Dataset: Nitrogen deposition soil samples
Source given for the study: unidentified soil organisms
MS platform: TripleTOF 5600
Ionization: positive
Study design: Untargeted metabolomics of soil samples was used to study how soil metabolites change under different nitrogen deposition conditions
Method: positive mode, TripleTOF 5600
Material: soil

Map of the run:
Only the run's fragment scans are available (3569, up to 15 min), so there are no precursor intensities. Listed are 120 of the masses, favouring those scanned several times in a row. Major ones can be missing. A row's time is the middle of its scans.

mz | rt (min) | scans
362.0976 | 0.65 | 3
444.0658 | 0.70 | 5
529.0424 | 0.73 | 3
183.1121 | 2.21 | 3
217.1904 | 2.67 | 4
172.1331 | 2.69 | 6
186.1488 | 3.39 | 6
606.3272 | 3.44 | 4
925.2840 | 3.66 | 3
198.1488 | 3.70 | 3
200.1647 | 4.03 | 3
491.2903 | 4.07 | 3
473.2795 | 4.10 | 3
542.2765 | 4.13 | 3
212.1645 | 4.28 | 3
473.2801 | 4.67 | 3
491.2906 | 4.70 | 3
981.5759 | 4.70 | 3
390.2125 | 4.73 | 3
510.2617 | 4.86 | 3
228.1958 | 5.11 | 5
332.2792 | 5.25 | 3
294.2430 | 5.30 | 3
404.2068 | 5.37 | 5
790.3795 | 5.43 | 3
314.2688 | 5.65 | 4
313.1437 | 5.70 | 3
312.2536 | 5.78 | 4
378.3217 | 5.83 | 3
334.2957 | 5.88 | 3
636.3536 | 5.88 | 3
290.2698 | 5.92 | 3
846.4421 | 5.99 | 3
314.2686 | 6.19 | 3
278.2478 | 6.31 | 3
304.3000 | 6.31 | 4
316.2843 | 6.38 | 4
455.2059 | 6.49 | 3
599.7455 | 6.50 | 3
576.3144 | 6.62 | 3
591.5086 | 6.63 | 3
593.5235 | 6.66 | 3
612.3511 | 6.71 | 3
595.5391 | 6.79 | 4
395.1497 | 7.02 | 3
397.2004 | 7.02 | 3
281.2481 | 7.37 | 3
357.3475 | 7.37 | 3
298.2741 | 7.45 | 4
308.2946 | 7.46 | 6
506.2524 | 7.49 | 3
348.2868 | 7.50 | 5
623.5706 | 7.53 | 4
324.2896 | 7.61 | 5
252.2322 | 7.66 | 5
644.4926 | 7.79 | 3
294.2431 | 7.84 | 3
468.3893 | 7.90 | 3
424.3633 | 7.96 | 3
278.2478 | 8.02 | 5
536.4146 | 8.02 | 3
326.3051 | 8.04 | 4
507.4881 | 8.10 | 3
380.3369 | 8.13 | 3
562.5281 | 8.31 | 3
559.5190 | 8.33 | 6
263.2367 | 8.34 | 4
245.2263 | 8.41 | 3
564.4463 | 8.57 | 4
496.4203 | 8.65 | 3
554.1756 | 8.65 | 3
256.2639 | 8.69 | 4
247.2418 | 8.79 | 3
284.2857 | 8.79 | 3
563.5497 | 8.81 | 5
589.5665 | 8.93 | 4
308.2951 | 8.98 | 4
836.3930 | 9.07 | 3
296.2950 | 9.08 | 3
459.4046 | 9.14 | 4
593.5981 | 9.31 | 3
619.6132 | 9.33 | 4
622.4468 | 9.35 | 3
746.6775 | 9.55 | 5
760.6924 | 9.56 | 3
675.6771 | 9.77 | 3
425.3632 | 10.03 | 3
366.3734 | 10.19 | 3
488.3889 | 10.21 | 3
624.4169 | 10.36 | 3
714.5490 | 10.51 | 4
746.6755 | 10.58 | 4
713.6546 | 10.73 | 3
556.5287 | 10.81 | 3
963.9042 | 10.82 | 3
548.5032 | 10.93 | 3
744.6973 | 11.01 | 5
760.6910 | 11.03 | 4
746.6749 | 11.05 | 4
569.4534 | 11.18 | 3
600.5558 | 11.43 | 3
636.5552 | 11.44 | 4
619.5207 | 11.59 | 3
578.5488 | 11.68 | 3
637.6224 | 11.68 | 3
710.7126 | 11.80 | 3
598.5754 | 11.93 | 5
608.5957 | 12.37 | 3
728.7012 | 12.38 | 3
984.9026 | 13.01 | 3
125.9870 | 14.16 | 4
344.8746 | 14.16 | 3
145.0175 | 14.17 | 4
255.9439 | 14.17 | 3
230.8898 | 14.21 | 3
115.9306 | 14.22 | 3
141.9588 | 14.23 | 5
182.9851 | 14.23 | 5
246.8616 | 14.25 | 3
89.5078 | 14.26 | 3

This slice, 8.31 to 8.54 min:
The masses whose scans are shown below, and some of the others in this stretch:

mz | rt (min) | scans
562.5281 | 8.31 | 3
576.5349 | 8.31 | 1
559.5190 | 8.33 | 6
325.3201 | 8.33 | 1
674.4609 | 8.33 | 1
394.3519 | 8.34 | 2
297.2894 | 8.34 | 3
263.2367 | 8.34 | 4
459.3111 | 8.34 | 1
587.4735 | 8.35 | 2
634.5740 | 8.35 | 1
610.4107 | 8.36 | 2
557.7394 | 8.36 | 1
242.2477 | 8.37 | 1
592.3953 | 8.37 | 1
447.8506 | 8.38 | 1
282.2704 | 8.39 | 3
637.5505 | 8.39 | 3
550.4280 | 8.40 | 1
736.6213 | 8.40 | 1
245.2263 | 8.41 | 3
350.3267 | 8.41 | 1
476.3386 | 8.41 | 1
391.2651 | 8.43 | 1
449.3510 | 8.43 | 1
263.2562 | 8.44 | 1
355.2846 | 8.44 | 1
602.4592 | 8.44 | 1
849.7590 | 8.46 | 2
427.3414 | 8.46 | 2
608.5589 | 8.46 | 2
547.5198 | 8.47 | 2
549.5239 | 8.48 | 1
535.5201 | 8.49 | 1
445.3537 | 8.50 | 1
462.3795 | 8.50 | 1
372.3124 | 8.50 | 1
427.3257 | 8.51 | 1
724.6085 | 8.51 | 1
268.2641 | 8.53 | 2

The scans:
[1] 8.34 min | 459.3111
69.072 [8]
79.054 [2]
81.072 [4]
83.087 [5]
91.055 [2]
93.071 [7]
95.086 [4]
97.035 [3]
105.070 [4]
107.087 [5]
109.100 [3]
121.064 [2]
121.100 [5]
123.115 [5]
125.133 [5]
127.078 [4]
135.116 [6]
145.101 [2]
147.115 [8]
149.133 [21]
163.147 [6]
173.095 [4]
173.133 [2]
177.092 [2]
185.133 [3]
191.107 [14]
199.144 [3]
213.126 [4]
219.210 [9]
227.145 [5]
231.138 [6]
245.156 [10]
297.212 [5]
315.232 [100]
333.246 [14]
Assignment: [M+H]+ of C28H42O5; a weak lead is Chaxine B, CC(C)C(C)C=CC(C)C1CCC2C(=CC(=O)OC3(C)CCC(O)CC3=O)C(=O)CCC21C or something close to it. Confidence 0.50. Class: Prenol lipids.
Peak assignments:
  m/z 83.087 C6H11+
  m/z 93.071 C7H9+
  m/z 105.070 C8H9+
  m/z 107.087 C8H11+
  m/z 121.100 C9H13+
  m/z 123.115 C9H15+
  m/z 125.133 C9H17+
  m/z 135.116 C10H15+
  m/z 147.115 C11H15+
  m/z 149.133 C11H17+
  m/z 163.147 C12H19+
  m/z 191.107 C12H15O2+
  m/z 213.126 C15H17O+
  m/z 219.210 C16H27+
  m/z 227.145 C16H19O+
  m/z 231.138 C15H19O2+
  m/z 315.232 C21H31O2+
Structure candidates for C28H42O5 [M+H]+, most likely first:
  Chaxine B, CC(C)C(C)C=CC(C)C1CCC2C(=CC(=O)OC3(C)CCC(O)CC3=O)C(=O)CCC21C, p=0.41
  CC(C)C(C)C=CC(C)C1CCC2C(=CC(=O)OC3CCC(C)(O)C(=O)C3)C(=O)CCC21C, p=0.16
  none of these, p=0.43

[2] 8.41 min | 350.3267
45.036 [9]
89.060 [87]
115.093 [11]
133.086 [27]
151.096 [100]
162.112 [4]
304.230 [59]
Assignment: Ion C19H44NO4+, likely [M+NH4]+ of C19H40O4; structure open. Confidence 0.92.
Peak assignments:
  m/z 151.096 C6H15O4+
  m/z 162.112 C7H16NO3+
Structure candidates for C19H40O4 [M+NH4]+, most likely first:
  2-[2-(2-tridecoxyethoxy)ethoxy]ethanol, CCCCCCCCCCCCCOCCOCCOCCO, p=0.46
  2-[2-[2-(11-methyldodecoxy)ethoxy]ethoxy]ethanol, CC(C)CCCCCCCCCCOCCOCCOCCO, p=0.04
  1-[2-[2-(2-pentoxyethoxy)ethoxy]ethoxy]octane, CCCCCCCCOCCOCCOCCOCCCCC, p=0.04
  none of these, p=0.46

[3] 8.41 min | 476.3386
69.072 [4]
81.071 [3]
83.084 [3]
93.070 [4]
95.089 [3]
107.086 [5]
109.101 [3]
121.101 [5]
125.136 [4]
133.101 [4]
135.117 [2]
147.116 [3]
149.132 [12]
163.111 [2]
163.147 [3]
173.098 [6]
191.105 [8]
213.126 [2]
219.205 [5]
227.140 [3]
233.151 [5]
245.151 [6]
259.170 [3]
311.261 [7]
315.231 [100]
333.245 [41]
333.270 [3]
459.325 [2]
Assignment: Appears at about the same time as scan 1, and together they fit one molecule, C28H42O5, as [M+H]+ there and [M+NH4]+ here. [M+NH4]+ of C28H42O5; a weak lead is Chaxine B, CC(C)C(C)C=CC(C)C1CCC2C(=CC(=O)OC3(C)CCC(O)CC3=O)C(=O)CCC21C or something close to it. Confidence 0.51.
Peak assignments:
  m/z 107.086 C8H11+
  m/z 121.101 C9H13+
  m/z 149.132 C11H17+
  m/z 191.105 C12H15O2+
  m/z 245.151 C16H21O2+
  m/z 315.231 C21H31O2+
  m/z 333.245 C21H33O3+
Structure candidates for C28H42O5 [M+NH4]+, most likely first:
  Chaxine B, CC(C)C(C)C=CC(C)C1CCC2C(=CC(=O)OC3(C)CCC(O)CC3=O)C(=O)CCC21C, p=0.41
  CC(C)C(C)C=CC(C)C1CCC2C(=CC(=O)OC3CCC(C)(O)C(=O)C3)C(=O)CCC21C, p=0.06
  none of these, p=0.53

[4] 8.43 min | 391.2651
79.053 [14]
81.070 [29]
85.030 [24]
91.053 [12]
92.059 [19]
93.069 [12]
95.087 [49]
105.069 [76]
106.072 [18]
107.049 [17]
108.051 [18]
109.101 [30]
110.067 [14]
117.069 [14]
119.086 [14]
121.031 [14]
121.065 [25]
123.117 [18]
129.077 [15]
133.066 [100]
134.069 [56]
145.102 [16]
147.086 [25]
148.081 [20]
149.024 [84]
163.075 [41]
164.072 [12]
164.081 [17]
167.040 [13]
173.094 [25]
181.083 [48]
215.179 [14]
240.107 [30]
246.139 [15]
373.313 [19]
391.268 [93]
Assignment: Small ions: 123.117 C9H15+, 95.087 C7H11+, 85.030 C4H5O2+, 81.070 C6H9+. Formula: undetermined. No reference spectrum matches.

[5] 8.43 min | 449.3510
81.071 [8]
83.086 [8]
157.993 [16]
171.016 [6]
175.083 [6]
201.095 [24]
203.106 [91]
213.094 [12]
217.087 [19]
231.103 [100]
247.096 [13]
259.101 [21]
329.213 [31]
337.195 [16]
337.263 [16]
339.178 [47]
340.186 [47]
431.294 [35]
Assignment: Small ions: 83.086 C6H11+, 81.071 C6H9+. Formula: undetermined. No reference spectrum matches.

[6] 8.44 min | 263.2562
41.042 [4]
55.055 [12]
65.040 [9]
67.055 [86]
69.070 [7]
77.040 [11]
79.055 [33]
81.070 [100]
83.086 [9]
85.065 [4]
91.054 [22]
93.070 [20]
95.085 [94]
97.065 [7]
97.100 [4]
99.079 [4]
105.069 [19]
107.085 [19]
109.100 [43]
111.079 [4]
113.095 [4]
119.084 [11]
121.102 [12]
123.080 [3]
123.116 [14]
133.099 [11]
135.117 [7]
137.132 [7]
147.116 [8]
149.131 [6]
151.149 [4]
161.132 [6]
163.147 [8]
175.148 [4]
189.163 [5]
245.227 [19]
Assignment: Small ions: 55.055 C4H7+. Formula: undetermined. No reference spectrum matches.

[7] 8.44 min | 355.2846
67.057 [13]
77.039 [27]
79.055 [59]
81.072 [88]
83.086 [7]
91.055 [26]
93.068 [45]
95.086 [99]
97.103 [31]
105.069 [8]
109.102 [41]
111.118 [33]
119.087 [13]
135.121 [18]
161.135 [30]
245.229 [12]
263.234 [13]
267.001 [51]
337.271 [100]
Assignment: Comes out with scan 2, and together they fit one molecule, C19H40O4, as [M+NH4]+ there and [M+Na]+ here. From this scan alone: Small ions: 111.118 C8H15+, 109.102 C8H13+, 95.086 C7H11+, 83.086 C6H11+, 79.055 C6H7+, 77.039 C6H5+. Formula: undetermined. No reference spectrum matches.

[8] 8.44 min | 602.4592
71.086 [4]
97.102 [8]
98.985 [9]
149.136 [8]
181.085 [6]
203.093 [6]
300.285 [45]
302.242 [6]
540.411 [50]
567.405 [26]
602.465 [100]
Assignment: Small ions: 97.102 C7H13+, 71.086 C5H11+. Formula: undetermined. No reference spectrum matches.

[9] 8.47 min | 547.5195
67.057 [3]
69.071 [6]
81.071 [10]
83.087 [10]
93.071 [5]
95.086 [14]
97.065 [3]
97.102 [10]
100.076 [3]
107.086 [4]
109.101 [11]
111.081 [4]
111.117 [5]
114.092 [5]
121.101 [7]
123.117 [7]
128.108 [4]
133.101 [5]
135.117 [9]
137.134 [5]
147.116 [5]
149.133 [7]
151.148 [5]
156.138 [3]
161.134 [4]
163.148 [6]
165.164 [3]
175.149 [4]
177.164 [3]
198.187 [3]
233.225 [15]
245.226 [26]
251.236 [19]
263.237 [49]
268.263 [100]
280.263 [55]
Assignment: Formula candidates: C35H67N2O2+ 0.56. If C35H67N2O2+: fragment formulas: 280.263 C18H34NO+, 268.263 C17H34NO+, 263.237 C18H31O+, 251.236 C17H31O+, 245.226 C18H29+, 233.225 C17H29+, 175.149 C13H19+, 163.148 C12H19+, 161.134 C12H17+, 151.148 C11H19+, 149.133 C11H17+, 147.116 C11H15+, 137.134 C10H17+, 135.117 C10H15+, 133.101 C10H13+, 128.108 C7H14NO+, 123.117 C9H15+, 121.101 C9H13+, 114.092 C6H12NO+, 111.117 C8H15+, 109.101 C8H13+, 107.086 C8H11+, 97.102 C7H13+, 95.086 C7H11+, 93.071 C7H9+, 83.087 C6H11+, 81.071 C6H9+, 69.071 C5H9+. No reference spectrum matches.

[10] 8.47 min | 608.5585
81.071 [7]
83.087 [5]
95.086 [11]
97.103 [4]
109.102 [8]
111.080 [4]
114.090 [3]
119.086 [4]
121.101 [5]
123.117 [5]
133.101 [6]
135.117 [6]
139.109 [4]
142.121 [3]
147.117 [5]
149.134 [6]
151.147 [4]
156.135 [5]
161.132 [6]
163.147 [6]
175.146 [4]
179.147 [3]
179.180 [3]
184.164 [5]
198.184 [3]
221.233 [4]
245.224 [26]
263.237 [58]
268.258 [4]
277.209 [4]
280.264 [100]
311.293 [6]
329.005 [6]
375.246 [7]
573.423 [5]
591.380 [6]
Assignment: Formula candidates: C38H74NO4+ 0.61. If C38H74NO4+: fragment formulas: 311.293 C20H39O2+, 280.264 C18H34NO+, 263.237 C18H31O+, 245.224 C18H29+, 175.146 C13H19+, 163.147 C12H19+, 161.132 C12H17+, 151.147 C11H19+, 149.134 C11H17+, 147.117 C11H15+, 135.117 C10H15+, 133.101 C10H13+, 123.117 C9H15+, 121.101 C9H13+, 119.086 C9H11+, 109.102 C8H13+, 97.103 C7H13+, 95.086 C7H11+, 83.087 C6H11+, 81.071 C6H9+. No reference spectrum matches.

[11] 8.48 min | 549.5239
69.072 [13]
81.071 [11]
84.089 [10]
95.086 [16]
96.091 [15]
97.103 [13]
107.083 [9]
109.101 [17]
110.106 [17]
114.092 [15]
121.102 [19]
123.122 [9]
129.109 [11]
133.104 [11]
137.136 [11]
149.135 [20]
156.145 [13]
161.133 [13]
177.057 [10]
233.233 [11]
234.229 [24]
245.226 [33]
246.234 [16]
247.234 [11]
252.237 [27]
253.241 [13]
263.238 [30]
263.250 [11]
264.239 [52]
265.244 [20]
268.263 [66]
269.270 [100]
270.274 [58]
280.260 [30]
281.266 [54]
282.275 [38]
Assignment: Small ions: 161.133 C12H17+, 121.102 C9H13+, 109.101 C8H13+, 97.103 C7H13+, 95.086 C7H11+, 81.071 C6H9+. Formula: undetermined. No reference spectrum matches.

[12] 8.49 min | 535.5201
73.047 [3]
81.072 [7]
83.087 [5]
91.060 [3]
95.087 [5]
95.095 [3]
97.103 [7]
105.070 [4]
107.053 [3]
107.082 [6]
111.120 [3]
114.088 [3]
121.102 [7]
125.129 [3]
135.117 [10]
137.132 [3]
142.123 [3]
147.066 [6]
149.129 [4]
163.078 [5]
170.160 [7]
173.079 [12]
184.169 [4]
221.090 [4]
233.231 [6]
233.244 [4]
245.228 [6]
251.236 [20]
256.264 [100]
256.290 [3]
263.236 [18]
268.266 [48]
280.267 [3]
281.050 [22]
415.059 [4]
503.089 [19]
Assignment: Small ions: 135.117 C10H15+, 121.102 C9H13+. Formula: undetermined. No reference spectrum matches.

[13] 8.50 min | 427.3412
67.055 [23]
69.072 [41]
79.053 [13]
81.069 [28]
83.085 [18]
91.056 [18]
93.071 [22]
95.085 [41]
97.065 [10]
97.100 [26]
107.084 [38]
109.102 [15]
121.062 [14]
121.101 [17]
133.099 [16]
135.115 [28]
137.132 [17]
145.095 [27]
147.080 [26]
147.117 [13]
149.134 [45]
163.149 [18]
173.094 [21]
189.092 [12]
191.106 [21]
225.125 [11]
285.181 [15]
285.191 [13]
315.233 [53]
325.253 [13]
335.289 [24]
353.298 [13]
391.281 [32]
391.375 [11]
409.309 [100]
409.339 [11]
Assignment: Small ions: 163.149 C12H19+, 149.134 C11H17+, 147.117 C11H15+, 145.095 C6H13N2O2+, 109.102 C8H13+, 97.100 C7H13+, 93.071 C7H9+, 83.085 C6H11+, 67.055 C5H7+. Formula: undetermined. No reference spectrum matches.

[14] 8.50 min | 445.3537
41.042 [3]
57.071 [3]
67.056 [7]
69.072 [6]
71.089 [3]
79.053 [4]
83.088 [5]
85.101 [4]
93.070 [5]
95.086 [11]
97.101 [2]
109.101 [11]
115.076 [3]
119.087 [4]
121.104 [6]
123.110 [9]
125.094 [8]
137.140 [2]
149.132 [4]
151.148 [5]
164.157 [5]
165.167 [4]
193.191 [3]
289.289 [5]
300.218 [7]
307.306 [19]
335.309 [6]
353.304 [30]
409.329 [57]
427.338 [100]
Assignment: Tentatively the lipid MG 22:1;O2 (C25H48O6, [M+H]+). Confidence 0.58.
Peak assignments:
  m/z 67.056 C5H7+
  m/z 85.101 C6H13+
  m/z 93.070 C7H9+
  m/z 95.086 C7H11+
  m/z 109.101 C8H13+
  m/z 151.148 C11H19+
  m/z 353.304 C22H41O3+
  m/z 409.329 C25H45O4+
  m/z 427.338 C25H47O5+

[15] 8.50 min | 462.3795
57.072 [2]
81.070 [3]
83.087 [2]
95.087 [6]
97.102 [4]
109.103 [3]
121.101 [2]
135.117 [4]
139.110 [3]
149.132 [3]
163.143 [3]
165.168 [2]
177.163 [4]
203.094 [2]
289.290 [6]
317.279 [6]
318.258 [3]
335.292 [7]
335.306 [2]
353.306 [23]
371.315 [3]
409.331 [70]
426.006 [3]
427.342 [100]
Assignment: Elutes with scan 14, and the two masses fit one molecule, C25H48O6, as [M+H]+ there and [M+NH4]+ here. Likely the lipid MG 22:1;O2 (C25H48O6, [M+NH4]+). Confidence 0.74.
Peak assignments:
  m/z 95.087 C7H11+
  m/z 335.292 C22H39O2+
  m/z 353.306 C22H41O3+
  m/z 409.331 C25H45O4+
  m/z 427.342 C25H47O5+

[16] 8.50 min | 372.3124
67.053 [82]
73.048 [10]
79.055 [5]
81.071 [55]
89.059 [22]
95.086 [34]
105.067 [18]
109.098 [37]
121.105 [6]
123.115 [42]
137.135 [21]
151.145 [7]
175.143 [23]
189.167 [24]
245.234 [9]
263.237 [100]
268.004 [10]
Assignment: Ion C21H42NO4+, likely [M+NH4]+ of C21H38O4; structure open. Confidence 0.79.
Peak assignments:
  m/z 67.053 C5H7+
  m/z 79.055 C6H7+
  m/z 81.071 C6H9+
  m/z 95.086 C7H11+
  m/z 123.115 C9H15+
  m/z 263.237 C18H31O+

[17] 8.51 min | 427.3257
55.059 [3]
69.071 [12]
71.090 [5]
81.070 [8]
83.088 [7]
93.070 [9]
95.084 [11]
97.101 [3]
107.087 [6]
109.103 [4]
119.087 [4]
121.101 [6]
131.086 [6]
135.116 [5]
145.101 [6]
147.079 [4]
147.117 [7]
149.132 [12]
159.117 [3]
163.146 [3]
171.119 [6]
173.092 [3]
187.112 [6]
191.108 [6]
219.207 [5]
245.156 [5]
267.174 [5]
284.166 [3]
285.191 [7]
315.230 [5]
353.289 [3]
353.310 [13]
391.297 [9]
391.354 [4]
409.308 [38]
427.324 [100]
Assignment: Tentative composition C28H43O3+. This scan alone may not settle the call. Confidence 0.87.
Peak assignments:
  m/z 69.071 C5H9+
  m/z 81.070 C6H9+
  m/z 93.070 C7H9+
  m/z 95.084 C7H11+
  m/z 97.101 C7H13+
  m/z 109.103 C8H13+
  m/z 119.087 C9H11+
  m/z 121.101 C9H13+
  m/z 131.086 C10H11+
  m/z 135.116 C10H15+
  m/z 145.101 C11H13+
  m/z 147.079 C10H11O+
  m/z 147.117 C11H15+
  m/z 149.132 C11H17+
  m/z 159.117 C12H15+
  m/z 163.146 C12H19+
  m/z 187.112 C13H15O+
  m/z 191.108 C12H15O2+
  m/z 267.174 C19H23O+
  m/z 315.230 C21H31O2+
  m/z 391.297 C28H39O+
  m/z 409.308 C28H41O2+
  m/z 427.324 precursor

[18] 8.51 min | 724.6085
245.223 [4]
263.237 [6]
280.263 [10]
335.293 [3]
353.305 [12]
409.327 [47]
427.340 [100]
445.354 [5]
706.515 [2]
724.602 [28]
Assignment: Formula candidates: C43H82NO7+ 0.56. The first would be C43H81NO7 as [M+H]+. If C43H82NO7+: assigned ions: 445.354 C25H49O6+, 427.340 C25H47O5+, 409.327 C25H45O4+, 353.305 C22H41O3+, 280.263 C18H34NO+, 263.237 C18H31O+, 245.223 C18H29+. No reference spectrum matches.

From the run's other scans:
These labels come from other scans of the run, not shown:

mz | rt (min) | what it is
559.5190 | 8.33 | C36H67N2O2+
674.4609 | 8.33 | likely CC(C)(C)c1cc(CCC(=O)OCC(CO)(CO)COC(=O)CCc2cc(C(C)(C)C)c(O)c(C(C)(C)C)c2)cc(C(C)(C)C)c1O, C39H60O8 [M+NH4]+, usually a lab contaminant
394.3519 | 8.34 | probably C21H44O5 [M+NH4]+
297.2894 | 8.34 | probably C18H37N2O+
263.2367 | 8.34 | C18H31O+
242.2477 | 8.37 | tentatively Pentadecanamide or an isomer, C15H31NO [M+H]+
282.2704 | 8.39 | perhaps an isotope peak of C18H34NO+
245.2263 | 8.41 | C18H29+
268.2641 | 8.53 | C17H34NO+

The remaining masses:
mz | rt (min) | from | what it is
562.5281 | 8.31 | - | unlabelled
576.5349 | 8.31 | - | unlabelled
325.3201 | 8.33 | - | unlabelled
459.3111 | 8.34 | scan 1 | tentatively Chaxine B or an isomer, C28H42O5 [M+H]+
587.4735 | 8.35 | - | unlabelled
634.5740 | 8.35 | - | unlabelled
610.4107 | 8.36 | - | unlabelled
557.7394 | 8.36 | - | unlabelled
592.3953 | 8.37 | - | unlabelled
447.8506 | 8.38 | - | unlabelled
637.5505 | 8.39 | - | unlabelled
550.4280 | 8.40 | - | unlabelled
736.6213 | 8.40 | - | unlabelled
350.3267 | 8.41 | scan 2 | probably C19H40O4 [M+NH4]+
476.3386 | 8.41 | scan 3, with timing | probably [M+NH4]+ of the molecule that gives 459.3111 (tentatively Chaxine B or an isomer)
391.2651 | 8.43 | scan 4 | unlabelled
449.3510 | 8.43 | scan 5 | unlabelled
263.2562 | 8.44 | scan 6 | unlabelled
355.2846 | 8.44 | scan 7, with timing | probably [M+Na]+ of the molecule that gives 350.3267 (C19H40O4)
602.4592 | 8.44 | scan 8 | unlabelled
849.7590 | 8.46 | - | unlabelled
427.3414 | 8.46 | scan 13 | unlabelled
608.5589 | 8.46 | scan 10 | unlabelled
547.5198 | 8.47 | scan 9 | unlabelled
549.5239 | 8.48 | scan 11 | unlabelled
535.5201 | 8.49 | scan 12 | unlabelled
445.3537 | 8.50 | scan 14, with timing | probably [M+H]+ of the molecule that gives 462.3795 (likely MG 22:1;O2)
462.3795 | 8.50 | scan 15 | likely MG 22:1;O2, C25H48O6 [M+NH4]+
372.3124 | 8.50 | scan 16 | probably C21H38O4 [M+NH4]+
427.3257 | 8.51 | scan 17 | tentatively C28H43O3+
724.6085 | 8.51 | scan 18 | unlabelled

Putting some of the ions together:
- At 8.34 min, 2 masses probably come from one molecule, tentatively Chaxine B or an isomer (C28H42O5): 459.3111 [M+H]+ and 476.3386 [M+NH4]+.
- At 8.41 min, 2 masses probably come from one molecule, C19H40O4: 350.3267 [M+NH4]+ and 355.2846 [M+Na]+.
- At 8.50 min, 2 masses probably come from one molecule, likely MG 22:1;O2 (C25H48O6): 462.3795 [M+NH4]+ and 445.3537 [M+H]+.